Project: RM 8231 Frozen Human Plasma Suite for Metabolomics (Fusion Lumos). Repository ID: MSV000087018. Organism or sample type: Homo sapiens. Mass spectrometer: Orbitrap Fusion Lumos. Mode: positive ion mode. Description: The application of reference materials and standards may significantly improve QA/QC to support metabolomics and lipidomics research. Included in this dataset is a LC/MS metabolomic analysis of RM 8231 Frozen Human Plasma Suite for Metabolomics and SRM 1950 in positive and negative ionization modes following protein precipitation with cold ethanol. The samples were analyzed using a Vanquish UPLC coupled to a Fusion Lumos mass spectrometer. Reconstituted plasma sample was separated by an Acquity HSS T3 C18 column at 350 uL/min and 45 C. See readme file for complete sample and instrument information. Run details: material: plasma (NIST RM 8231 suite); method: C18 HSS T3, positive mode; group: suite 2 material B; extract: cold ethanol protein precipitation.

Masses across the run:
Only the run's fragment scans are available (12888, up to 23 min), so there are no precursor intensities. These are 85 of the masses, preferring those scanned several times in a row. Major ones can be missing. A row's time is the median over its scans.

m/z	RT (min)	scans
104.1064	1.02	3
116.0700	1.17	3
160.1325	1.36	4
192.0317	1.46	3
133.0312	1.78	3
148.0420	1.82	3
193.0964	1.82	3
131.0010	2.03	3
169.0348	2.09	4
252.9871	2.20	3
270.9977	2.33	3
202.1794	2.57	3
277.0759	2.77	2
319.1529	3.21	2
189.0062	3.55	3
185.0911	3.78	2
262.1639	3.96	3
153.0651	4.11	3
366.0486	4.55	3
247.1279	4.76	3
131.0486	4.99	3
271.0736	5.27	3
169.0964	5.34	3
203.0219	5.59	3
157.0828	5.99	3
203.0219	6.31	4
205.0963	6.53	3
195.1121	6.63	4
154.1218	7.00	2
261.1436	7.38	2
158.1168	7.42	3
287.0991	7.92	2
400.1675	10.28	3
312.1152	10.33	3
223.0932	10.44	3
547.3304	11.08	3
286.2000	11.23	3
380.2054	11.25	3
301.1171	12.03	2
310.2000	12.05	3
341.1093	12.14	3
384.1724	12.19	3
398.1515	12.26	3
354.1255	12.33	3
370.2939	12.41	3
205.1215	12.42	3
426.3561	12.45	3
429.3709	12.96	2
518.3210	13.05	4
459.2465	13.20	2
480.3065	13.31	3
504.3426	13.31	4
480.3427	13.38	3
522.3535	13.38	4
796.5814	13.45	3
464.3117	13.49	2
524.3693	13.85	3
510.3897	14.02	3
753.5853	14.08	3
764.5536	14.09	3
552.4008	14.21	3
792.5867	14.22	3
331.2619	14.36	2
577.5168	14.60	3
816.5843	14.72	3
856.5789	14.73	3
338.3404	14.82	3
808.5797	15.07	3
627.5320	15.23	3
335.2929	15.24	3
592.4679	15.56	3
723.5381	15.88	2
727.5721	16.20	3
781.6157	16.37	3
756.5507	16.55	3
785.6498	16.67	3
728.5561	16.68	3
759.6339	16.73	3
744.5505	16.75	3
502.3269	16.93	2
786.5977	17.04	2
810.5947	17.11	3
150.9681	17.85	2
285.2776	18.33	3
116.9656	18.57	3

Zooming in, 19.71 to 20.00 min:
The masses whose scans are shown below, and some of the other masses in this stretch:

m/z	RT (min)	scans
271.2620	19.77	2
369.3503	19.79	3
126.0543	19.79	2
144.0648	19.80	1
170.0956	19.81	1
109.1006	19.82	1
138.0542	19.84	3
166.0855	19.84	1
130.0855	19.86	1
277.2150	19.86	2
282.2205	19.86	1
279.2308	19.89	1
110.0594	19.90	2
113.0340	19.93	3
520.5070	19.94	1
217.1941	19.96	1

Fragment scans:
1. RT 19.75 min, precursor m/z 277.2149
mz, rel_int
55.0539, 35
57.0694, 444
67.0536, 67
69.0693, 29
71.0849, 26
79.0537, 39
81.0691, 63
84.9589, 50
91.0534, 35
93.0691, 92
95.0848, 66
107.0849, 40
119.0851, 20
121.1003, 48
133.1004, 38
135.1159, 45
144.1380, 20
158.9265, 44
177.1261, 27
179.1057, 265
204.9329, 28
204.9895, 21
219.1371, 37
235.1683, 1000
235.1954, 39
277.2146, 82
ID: Composition C18H29O2+; not identified further.
Fragment ions:
- 277.2146 = precursor
- 235.1683 = C15H23O2+ (loss of C3H6)
- 179.1057 = C11H15O2+ (loss of C7H14)
- 135.1159 = C10H15+ (loss of C8H14O2)
- 121.1003 = C9H13+ (loss of C9H16O2)
- 95.0848 = C7H11+ (loss of C11H18O2)
- 93.0691 = C7H9+ (loss of C11H20O2)
- 81.0691 = C6H9+ (loss of C12H20O2)
- 67.0536 = C5H7+
- 57.0694 = C4H9+

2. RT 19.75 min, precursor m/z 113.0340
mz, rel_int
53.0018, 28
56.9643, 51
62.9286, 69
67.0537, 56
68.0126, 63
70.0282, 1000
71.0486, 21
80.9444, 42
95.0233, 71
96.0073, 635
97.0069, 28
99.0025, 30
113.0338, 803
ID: Likely formula C4H4N2O2 ([M+H]+, ion C4H5N2O2+).
Candidates for C4H4N2O2 [M+H]+, with the chance of each:
- Uracil, O=c1cc[nH]c(=O)[nH]1, p=38%
- other, p=62%
Fragment ions:
- 113.0338 = precursor
- 96.0073 = C4H2NO2+ (loss of NH3)
- 95.0233 = C4H3N2O+ (loss of H2O)
- 70.0282 = C3H4NO+ (loss of HNCO)
- 68.0126 = C3H2NO+ (loss of CH3NO)

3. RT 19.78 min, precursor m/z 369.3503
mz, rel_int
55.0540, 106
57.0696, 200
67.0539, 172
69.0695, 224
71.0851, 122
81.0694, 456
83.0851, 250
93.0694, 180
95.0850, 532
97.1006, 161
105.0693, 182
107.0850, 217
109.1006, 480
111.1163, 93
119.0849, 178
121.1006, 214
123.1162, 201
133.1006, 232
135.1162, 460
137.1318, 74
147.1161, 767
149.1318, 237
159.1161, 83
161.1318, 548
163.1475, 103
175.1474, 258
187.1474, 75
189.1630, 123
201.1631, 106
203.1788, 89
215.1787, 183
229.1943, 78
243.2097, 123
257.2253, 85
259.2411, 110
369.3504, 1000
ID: Composition C27H45+; not identified further.
Candidates, with the chance of each:
- Cholestan-3-One, CC(C)CCCC(C)C1CCC2C3CCC4CC(=O)CCC4(C)C3CCC12C as [M+H-H2O]+, p=18%
- 5-beta-cholestan-3-beta,6-beta-diol, CC(C)CCCC(C)C1CCC2C3CC(O)C4CC(O)CCC4(C)C3CCC12C as [M+H-2H2O]+, p=7%
- 5beta-cholestane-3alpha,7alpha-diol, CC(C)CCCC(C)C1CCC2C3C(O)CC4CC(O)CCC4(C)C3CCC12C as [M+H-2H2O]+, p=6%
- 5alpha-Hydroxycholesterol, CC(C)CCCC(C)C1CCC2C3CCC4(O)CC(O)CCC4(C)C3CCC12C as [M+H-2H2O]+, p=6%
- CC(C)CCCC(C)C1CCC2C3CCC4CC(O)CC(O)C4(C)C3CCC12C as [M+H-2H2O]+, p=5%
- other, p=58%
Fragment ions:
- 369.3504 = precursor
- 257.2253 = C19H29+ (loss of C8H16)
- 243.2097 = C18H27+ (loss of C9H18)
- 229.1943 = C17H25+ (loss of C10H20)
- 215.1787 = C16H23+ (loss of C11H22)
- 203.1788 = C15H23+ (loss of C12H22)
- 201.1631 = C15H21+ (loss of C12H24)
- 189.1630 = C14H21+ (loss of C13H24)
- 187.1474 = C14H19+ (loss of C13H26)
- 175.1474 = C13H19+ (loss of C14H26)
- 163.1475 = C12H19+
- 161.1318 = C12H17+
- 159.1161 = C12H15+
- 149.1318 = C11H17+
- 147.1161 = C11H15+
- 137.1318 = C10H17+
- 135.1162 = C10H15+
- 133.1006 = C10H13+
- 123.1162 = C9H15+
- 121.1006 = C9H13+
- 119.0849 = C9H11+
- 111.1163 = C8H15+
- 109.1006 = C8H13+
- 107.0850 = C8H11+
- 105.0693 = C8H9+
- 97.1006 = C7H13+
- 95.0850 = C7H11+
- 93.0694 = C7H9+
- 83.0851 = C6H11+
- 81.0694 = C6H9+
- 71.0851 = C5H11+
- 69.0695 = C5H9+
- 67.0539 = C5H7+
- 57.0696 = C4H9+
- 55.0540 = C4H7+

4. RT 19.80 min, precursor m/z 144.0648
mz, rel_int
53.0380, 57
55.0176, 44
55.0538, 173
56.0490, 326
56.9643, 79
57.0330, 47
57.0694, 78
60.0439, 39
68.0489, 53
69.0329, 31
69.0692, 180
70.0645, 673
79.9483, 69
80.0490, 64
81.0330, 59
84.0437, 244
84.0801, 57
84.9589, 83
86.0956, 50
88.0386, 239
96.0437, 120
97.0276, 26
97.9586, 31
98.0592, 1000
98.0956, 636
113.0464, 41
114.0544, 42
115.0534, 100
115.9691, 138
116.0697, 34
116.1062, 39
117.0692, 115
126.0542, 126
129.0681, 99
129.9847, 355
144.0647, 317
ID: Composition C6H10NO3+; not identified further.
Fragment ions:
- 144.0647 = precursor
- 126.0542 = C6H8NO2+ (loss of H2O)
- 114.0544 = C5H8NO2+ (loss of CH2O)
- 98.0592 = C5H8NO+ (loss of CH2O2)
- 96.0437 = C5H6NO+ (loss of CH4O2)
- 88.0386 = C3H6NO2+ (loss of C3H4O)
- 84.0437 = C4H6NO+ (loss of C2H4O2)
- 81.0330 = C5H5O+ (loss of CH5NO2)
- 80.0490 = C5H6N+ (loss of CH2O2 + H2O)
- 70.0645 = C4H8N+ (loss of C2H2O3)
- 69.0692 = C5H9+ (loss of CHNO3)
- 68.0489 = C4H6N+ (loss of C2H4O3)
- 57.0694 = C4H9+ (loss of C2HNO3)
- 57.0330 = C3H5O+ (loss of C3H5NO2)
- 56.0490 = C3H6N+ (loss of C3H4O3)
- 55.0538 = C4H7+ (loss of C2H3NO3)
- 55.0176 = C3H3O+ (loss of C3H7NO2)
- 53.0380 = C4H5+ (loss of C2H5NO3)

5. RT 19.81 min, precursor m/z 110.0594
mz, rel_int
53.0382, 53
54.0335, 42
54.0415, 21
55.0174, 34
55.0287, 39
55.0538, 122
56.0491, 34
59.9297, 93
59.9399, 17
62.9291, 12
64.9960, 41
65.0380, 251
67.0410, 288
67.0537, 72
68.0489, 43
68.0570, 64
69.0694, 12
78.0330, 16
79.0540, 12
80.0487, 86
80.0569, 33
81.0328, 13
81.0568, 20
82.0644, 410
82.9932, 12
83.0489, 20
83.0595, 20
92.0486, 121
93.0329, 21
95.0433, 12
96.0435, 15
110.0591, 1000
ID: Composition C6H8NO+; not identified further.
Fragment ions:
- 110.0591 = precursor
- 93.0329 = C6H5O+ (loss of NH3)
- 92.0486 = C6H6N+ (loss of H2O)
- 83.0489 = C5H7O+ (loss of HCN)
- 82.0644 = C5H8N+ (loss of CO)
- 80.0487 = C5H6N+ (loss of CH2O)
- 68.0489 = C4H6N+ (loss of C2H2O)
- 67.0537 = C5H7+ (loss of HNCO)
- 65.0380 = C5H5+ (loss of CH3NO)
- 56.0491 = C3H6N+ (loss of C3H2O)
- 55.0538 = C4H7+ (loss of C2HNO)
- 55.0174 = C3H3O+ (loss of C3H5N)
- 54.0335 = C3H4N+ (loss of C3H4O)
- 53.0382 = C4H5+ (loss of C2H3NO)

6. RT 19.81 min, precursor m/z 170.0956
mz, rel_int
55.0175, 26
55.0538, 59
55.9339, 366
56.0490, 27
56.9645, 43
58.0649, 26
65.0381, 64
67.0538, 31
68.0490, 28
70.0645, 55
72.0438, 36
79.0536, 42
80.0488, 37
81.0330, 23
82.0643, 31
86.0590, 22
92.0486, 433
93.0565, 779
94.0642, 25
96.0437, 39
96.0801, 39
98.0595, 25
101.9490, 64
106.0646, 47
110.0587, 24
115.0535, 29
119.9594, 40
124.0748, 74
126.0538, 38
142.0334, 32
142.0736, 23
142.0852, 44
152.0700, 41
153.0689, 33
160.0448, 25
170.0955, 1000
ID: Composition C12H12N+; not identified further. Likely class: Benzene and substituted derivatives.
Fragment ions:
- 170.0955 = precursor
- 153.0689 = C12H9+ (loss of NH3)
- 106.0646 = C7H8N+ (loss of C5H4)
- 93.0565 = C6H7N+•
- 92.0486 = C6H6N+ (loss of C6H6)
- 80.0488 = C5H6N+ (loss of C7H6)
- 79.0536 = C6H7+ (loss of C6H5N)
- 70.0645 = C4H8N+ (loss of C8H4)
- 65.0381 = C5H5+ (loss of C7H7N)
- 55.0538 = C4H7+ (loss of C8H5N)

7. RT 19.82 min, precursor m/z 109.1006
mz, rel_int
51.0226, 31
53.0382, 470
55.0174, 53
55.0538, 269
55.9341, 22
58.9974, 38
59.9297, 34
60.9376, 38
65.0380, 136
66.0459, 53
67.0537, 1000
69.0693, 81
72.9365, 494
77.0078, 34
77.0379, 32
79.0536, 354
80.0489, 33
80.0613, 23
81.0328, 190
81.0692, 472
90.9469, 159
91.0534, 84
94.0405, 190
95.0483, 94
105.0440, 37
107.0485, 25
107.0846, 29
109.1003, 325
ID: Composition C8H13+; not identified further. May be an in-source fragment.
Fragment ions:
- 109.1003 = precursor
- 81.0692 = C6H9+ (loss of C2H4)
- 79.0536 = C6H7+ (loss of C2H6)
- 69.0693 = C5H9+ (loss of C3H4)
- 67.0537 = C5H7+ (loss of C3H6)
- 65.0380 = C5H5+ (loss of C3H8)
- 55.0538 = C4H7+ (loss of C4H6)
- 53.0382 = C4H5+ (loss of C4H8)

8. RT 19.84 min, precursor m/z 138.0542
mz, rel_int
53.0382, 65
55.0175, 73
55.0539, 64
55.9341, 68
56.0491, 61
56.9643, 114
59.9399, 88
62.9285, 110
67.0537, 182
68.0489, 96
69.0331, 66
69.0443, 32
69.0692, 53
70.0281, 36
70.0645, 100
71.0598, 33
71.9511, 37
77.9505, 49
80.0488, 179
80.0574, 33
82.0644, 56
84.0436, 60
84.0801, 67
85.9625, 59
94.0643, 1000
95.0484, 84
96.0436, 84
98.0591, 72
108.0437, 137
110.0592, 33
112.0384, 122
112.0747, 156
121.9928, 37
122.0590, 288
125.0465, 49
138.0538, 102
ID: Composition C7H8NO2+; not identified further.
Fragment ions:
- 138.0538 = precursor
- 112.0384 = C5H6NO2+ (loss of C2H2)
- 108.0437 = C6H6NO+ (loss of CH2O)
- 96.0436 = C5H6NO+ (loss of C2H2O)
- 95.0484 = C6H7O+ (loss of HNCO)
- 94.0643 = C6H8N+ (loss of CO2)
- 84.0436 = C4H6NO+ (loss of C3H2O)
- 82.0644 = C5H8N+ (loss of C2O2)
- 80.0488 = C5H6N+ (loss of C2H2O2)
- 69.0331 = C4H5O+ (loss of C3H3NO)
- 68.0489 = C4H6N+ (loss of C3H2O2)
- 67.0537 = C5H7+ (loss of C2HNO2)
- 56.0491 = C3H6N+ (loss of C4H2O2)
- 55.0539 = C4H7+ (loss of C3HNO2)
- 55.0175 = C3H3O+ (loss of C4H5NO)
- 53.0382 = C4H5+ (loss of C3H3NO2)

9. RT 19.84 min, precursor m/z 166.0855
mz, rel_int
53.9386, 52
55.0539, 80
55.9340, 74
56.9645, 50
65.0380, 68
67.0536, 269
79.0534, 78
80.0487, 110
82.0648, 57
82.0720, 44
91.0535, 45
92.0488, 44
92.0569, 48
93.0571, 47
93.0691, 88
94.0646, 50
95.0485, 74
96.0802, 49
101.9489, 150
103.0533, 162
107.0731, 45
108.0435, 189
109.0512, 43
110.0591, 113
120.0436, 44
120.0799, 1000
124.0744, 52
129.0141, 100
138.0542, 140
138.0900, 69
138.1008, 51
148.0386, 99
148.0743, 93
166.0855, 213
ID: Likely formula C9H11NO2 ([M+H]+, ion C9H12NO2+).
Candidates for C9H11NO2 [M+H]+, with the chance of each:
- Phenylalanine, NC(Cc1ccccc1)C(=O)O, p=20%
- 2-(4-aminophenyl)propanoic acid, CC(C(=O)O)c1ccc(N)cc1, p=3%
- other, p=77%
Fragment ions:
- 166.0855 = precursor
- 148.0743 = C9H10NO+ (loss of H2O)
- 138.0900 = C8H12NO+ (loss of CO)
- 138.0542 = C7H8NO2+ (loss of C2H4)
- 124.0744 = C7H10NO+ (loss of C2H2O)
- 120.0799 = C8H10N+ (loss of CH2O2)
- 120.0436 = C7H6NO+ (loss of C2H6O)
- 110.0591 = C6H8NO+ (loss of C3H4O)
- 108.0435 = C6H6NO+ (loss of C3H6O)
- 103.0533 = C8H7+ (loss of CH5NO2)
- 96.0802 = C6H10N+ (loss of C3H2O2)
- 95.0485 = C6H7O+ (loss of C3H5NO)
- 94.0646 = C6H8N+ (loss of C3H4O2)
- 93.0691 = C7H9+ (loss of C2H3NO2)
- 92.0488 = C6H6N+ (loss of C3H6O2)
- 91.0535 = C7H7+ (loss of C2H5NO2)
- 82.0648 = C5H8N+ (loss of C4H4O2)
- 80.0487 = C5H6N+ (loss of C4H6O2)
- 79.0534 = C6H7+ (loss of C3H5NO2)
- 67.0536 = C5H7+ (loss of C4H5NO2)
- 65.0380 = C5H5+ (loss of C4H7NO2)
- 55.0539 = C4H7+ (loss of C5H5NO2)

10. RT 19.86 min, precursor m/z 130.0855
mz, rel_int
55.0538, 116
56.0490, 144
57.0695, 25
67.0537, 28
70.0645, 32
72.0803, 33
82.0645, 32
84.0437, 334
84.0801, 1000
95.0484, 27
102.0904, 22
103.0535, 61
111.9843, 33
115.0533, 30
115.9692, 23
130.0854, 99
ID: Composition C6H12NO2+; not identified further.
Fragment ions:
- 130.0854 = precursor
- 84.0801 = C5H10N+ (loss of CH2O2)
- 84.0437 = C4H6NO+ (loss of C2H6O)
- 56.0490 = C3H6N+ (loss of C3H6O2)
- 55.0538 = C4H7+ (loss of C2H5NO2)

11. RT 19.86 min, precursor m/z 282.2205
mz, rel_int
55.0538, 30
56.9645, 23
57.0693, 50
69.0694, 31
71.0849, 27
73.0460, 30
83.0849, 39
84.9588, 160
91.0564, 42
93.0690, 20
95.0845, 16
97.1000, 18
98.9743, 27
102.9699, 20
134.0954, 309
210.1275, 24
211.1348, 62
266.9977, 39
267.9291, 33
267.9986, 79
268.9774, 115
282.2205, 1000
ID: Composition C20H28N+; not identified further.
Candidates for C20H27N [M+H]+, with the chance of each:
- N-phenyl-4-(2,4,4-trimethylpentan-2-yl)aniline, CC(C)(C)CC(C)(C)c1ccc(Nc2ccccc2)cc1, p=11%
- DBDPA, CC(C)(C)c1ccc(Nc2ccc(C(C)(C)C)cc2)cc1, p=4%
- other, p=85%
Fragment ions:
- 282.2205 = precursor
- 211.1348 = C15H17N+•
- 134.0954 = C9H12N+ (loss of C11H16)
- 97.1000 = C7H13+ (loss of C13H15N)
- 95.0845 = C7H11+ (loss of C13H17N)
- 93.0690 = C7H9+ (loss of C13H19N)
- 83.0849 = C6H11+ (loss of C14H17N)
- 71.0849 = C5H11+
- 69.0694 = C5H9+
- 57.0693 = C4H9+
- 55.0538 = C4H7+

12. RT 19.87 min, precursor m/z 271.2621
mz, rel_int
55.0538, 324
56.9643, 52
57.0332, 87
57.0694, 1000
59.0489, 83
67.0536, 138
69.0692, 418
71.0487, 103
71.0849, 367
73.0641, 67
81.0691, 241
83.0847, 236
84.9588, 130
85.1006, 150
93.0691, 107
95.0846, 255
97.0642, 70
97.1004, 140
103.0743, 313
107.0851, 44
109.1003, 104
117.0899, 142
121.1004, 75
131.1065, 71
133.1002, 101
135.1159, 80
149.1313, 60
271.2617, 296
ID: Likely formula C17H34O2 ([M+H]+, ion C17H35O2+).
Candidates for C17H34O2 [M+H]+, with the chance of each:
- Methyl hexadecanoate, CCCCCCCCCCCCCCCC(=O)OC, p=37%
- other, p=63%
Fragment ions:
- 271.2617 = precursor
- 149.1313 = C11H17+
- 135.1159 = C10H15+
- 131.1065 = C7H15O2+ (loss of C10H20)
- 121.1004 = C9H13+
- 117.0899 = C6H13O2+ (loss of C11H22)
- 109.1003 = C8H13+
- 107.0851 = C8H11+
- 103.0743 = C5H11O2+ (loss of C12H24)
- 97.1004 = C7H13+ (loss of C10H22O2)
- 97.0642 = C6H9O+
- 95.0846 = C7H11+
- 93.0691 = C7H9+
- 85.1006 = C6H13+ (loss of C11H22O2)
- 83.0847 = C6H11+ (loss of C11H24O2)
- 81.0691 = C6H9+
- 73.0641 = C4H9O+ (loss of C13H26O)
- 71.0849 = C5H11+
- 71.0487 = C4H7O+
- 69.0692 = C5H9+
- 67.0536 = C5H7+
- 59.0489 = C3H7O+
- 57.0694 = C4H9+
- 57.0332 = C3H5O+
- 55.0538 = C4H7+

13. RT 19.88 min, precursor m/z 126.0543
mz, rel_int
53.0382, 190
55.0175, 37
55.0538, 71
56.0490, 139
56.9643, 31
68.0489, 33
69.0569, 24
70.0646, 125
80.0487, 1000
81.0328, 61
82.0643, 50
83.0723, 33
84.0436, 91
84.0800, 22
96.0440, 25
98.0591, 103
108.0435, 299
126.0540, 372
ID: Likely formula C6H7NO2 ([M+H]+, ion C6H8NO2+).
Candidates for C6H7NO2 [M+H]+, with the chance of each:
- 4-Aminocatechol, Nc1ccc(O)c(O)c1, p=8%
- 4-iminocyclohexa-1,5-diene-1,3-diol, N=C1C=CC(O)=CC1O, p=4%
- 3-aminobenzene-1,2-diol, Nc1cccc(O)c1O, p=3%
- other, p=85%
Fragment ions:
- 126.0540 = precursor
- 108.0435 = C6H6NO+ (loss of H2O)
- 98.0591 = C5H8NO+ (loss of CO)
- 84.0436 = C4H6NO+ (loss of C2H2O)
- 82.0643 = C5H8N+ (loss of CO2)
- 81.0328 = C5H5O+ (loss of CH3NO)
- 80.0487 = C5H6N+ (loss of CH2O2)
- 70.0646 = C4H8N+ (loss of C2O2)
- 56.0490 = C3H6N+ (loss of C3H2O2)
- 55.0538 = C4H7+ (loss of C2HNO2)
- 53.0382 = C4H5+ (loss of C2H3NO2)

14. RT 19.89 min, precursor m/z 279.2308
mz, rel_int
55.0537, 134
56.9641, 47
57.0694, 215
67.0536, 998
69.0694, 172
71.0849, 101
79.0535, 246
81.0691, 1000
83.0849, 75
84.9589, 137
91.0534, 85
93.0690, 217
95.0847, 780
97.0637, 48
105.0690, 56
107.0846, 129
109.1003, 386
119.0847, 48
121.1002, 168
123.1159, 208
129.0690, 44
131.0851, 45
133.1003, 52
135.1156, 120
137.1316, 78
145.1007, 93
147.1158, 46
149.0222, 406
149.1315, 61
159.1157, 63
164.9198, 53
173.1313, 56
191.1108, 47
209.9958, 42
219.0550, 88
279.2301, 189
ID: Composition C18H31O2+; not identified further.
Fragment ions:
- 279.2301 = precursor
- 149.1315 = C11H17+ (loss of C7H14O2)
- 147.1158 = C11H15+ (loss of C7H16O2)
- 145.1007 = C11H13+
- 137.1316 = C10H17+ (loss of C8H14O2)
- 135.1156 = C10H15+ (loss of C8H16O2)
- 133.1003 = C10H13+ (loss of C8H18O2)
- 131.0851 = C10H11+
- 129.0690 = C10H9+
- 123.1159 = C9H15+ (loss of C9H16O2)
- 121.1002 = C9H13+ (loss of C9H18O2)
- 119.0847 = C9H11+ (loss of C9H20O2)
- 109.1003 = C8H13+ (loss of C10H18O2)
- 107.0846 = C8H11+ (loss of C10H20O2)
- 105.0690 = C8H9+ (loss of C10H22O2)
- 97.0637 = C6H9O+ (loss of C12H22O)
- 95.0847 = C7H11+ (loss of C11H20O2)
- 93.0690 = C7H9+ (loss of C11H22O2)
- 91.0534 = C7H7+ (loss of C11H24O2)
- 83.0849 = C6H11+ (loss of C12H20O2)
- 81.0691 = C6H9+ (loss of C12H22O2)
- 79.0535 = C6H7+
- 71.0849 = C5H11+
- 69.0694 = C5H9+
- 67.0536 = C5H7+
- 57.0694 = C4H9+
- 55.0537 = C4H7+

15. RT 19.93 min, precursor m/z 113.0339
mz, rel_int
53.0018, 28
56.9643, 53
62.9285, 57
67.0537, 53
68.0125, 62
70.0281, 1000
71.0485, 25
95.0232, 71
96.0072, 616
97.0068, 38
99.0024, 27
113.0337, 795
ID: Likely formula C4H4N2O2 ([M+H]+, ion C4H5N2O2+). Likely class: Diazines.
Candidates for C4H4N2O2 [M+H]+, with the chance of each:
- Uracil, O=c1cc[nH]c(=O)[nH]1, p=38%
- other, p=62%
Fragment ions:
- 113.0337 = precursor
- 96.0072 = C4H2NO2+ (loss of NH3)
- 95.0232 = C4H3N2O+ (loss of H2O)
- 70.0281 = C3H4NO+ (loss of HNCO)
- 68.0125 = C3H2NO+ (loss of CH3NO)

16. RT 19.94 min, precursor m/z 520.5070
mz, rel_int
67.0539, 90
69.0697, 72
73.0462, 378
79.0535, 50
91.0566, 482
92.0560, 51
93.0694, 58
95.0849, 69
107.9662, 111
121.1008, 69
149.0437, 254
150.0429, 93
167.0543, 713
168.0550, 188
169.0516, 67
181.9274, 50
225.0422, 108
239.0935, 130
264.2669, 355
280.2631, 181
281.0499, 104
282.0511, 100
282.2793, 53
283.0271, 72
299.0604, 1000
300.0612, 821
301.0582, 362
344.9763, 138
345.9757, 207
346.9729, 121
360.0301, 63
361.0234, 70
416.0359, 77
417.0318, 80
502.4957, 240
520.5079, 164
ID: ceramide; Cer 18:1;O2/16:0; C34H67NO3; [M+H-H2O]+. Double-bond positions are not determined.
Fragment ions:
- 520.5079 = precursor
- 502.4957 = C34H64NO+ (loss of H2O)
- 264.2669 = C18H34N+
- 121.1008 = C9H13+
- 95.0849 = C7H11+
- 93.0694 = C7H9+
- 79.0535 = C6H7+
- 69.0697 = C5H9+
- 67.0539 = C5H7+

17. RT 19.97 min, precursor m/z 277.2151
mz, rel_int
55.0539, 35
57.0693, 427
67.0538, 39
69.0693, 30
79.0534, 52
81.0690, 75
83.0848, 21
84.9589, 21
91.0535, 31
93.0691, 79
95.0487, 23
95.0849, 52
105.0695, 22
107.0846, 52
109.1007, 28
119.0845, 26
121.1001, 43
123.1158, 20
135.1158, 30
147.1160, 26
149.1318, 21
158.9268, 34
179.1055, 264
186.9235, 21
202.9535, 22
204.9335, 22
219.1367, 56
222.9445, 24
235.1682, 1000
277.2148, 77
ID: Composition C18H29O2+; not identified further.
Fragment ions:
- 277.2148 = precursor
- 235.1682 = C15H23O2+ (loss of C3H6)
- 219.1367 = C14H19O2+ (loss of C4H10)
- 179.1055 = C11H15O2+ (loss of C7H14)
- 121.1001 = C9H13+ (loss of C9H16O2)
- 107.0846 = C8H11+ (loss of C10H18O2)
- 95.0849 = C7H11+ (loss of C11H18O2)
- 93.0691 = C7H9+ (loss of C11H20O2)
- 81.0690 = C6H9+ (loss of C12H20O2)
- 79.0534 = C6H7+ (loss of C12H22O2)
- 57.0693 = C4H9+

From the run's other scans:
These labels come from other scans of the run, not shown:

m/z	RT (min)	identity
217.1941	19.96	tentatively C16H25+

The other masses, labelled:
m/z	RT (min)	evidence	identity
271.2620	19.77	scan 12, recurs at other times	probably C17H34O2 [M+H]+ (perhaps background, or a peak's tail)
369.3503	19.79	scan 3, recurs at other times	C27H45+ (perhaps background, or a peak's tail)
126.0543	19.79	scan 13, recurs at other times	probably C6H7NO2 [M+H]+ (perhaps background, or a peak's tail)
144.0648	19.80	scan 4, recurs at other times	C6H10NO3+ (perhaps background, or a peak's tail)
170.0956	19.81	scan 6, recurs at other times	C12H12N+ (perhaps background, or a peak's tail)
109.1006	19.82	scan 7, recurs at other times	C8H13+ (perhaps background, or a peak's tail)
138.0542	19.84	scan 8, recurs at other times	C7H8NO2+ (perhaps background, or a peak's tail)
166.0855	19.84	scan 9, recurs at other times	probably C9H11NO2 [M+H]+ (perhaps background, or a peak's tail)
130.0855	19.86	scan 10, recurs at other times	C6H12NO2+ (perhaps background, or a peak's tail)
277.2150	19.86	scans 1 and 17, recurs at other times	C18H29O2+ (perhaps background, or a peak's tail)
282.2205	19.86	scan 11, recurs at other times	C20H28N+ (perhaps background, or a peak's tail)
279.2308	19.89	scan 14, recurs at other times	C18H31O2+ (perhaps background, or a peak's tail)
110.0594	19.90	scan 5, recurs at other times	C6H8NO+ (perhaps background, or a peak's tail)
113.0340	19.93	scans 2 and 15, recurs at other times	probably C4H4N2O2 [M+H]+ (perhaps background, or a peak's tail)
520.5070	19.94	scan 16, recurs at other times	Cer 18:1;O2/16:0, C34H67NO3 [M+H-H2O]+ (perhaps background, or a peak's tail)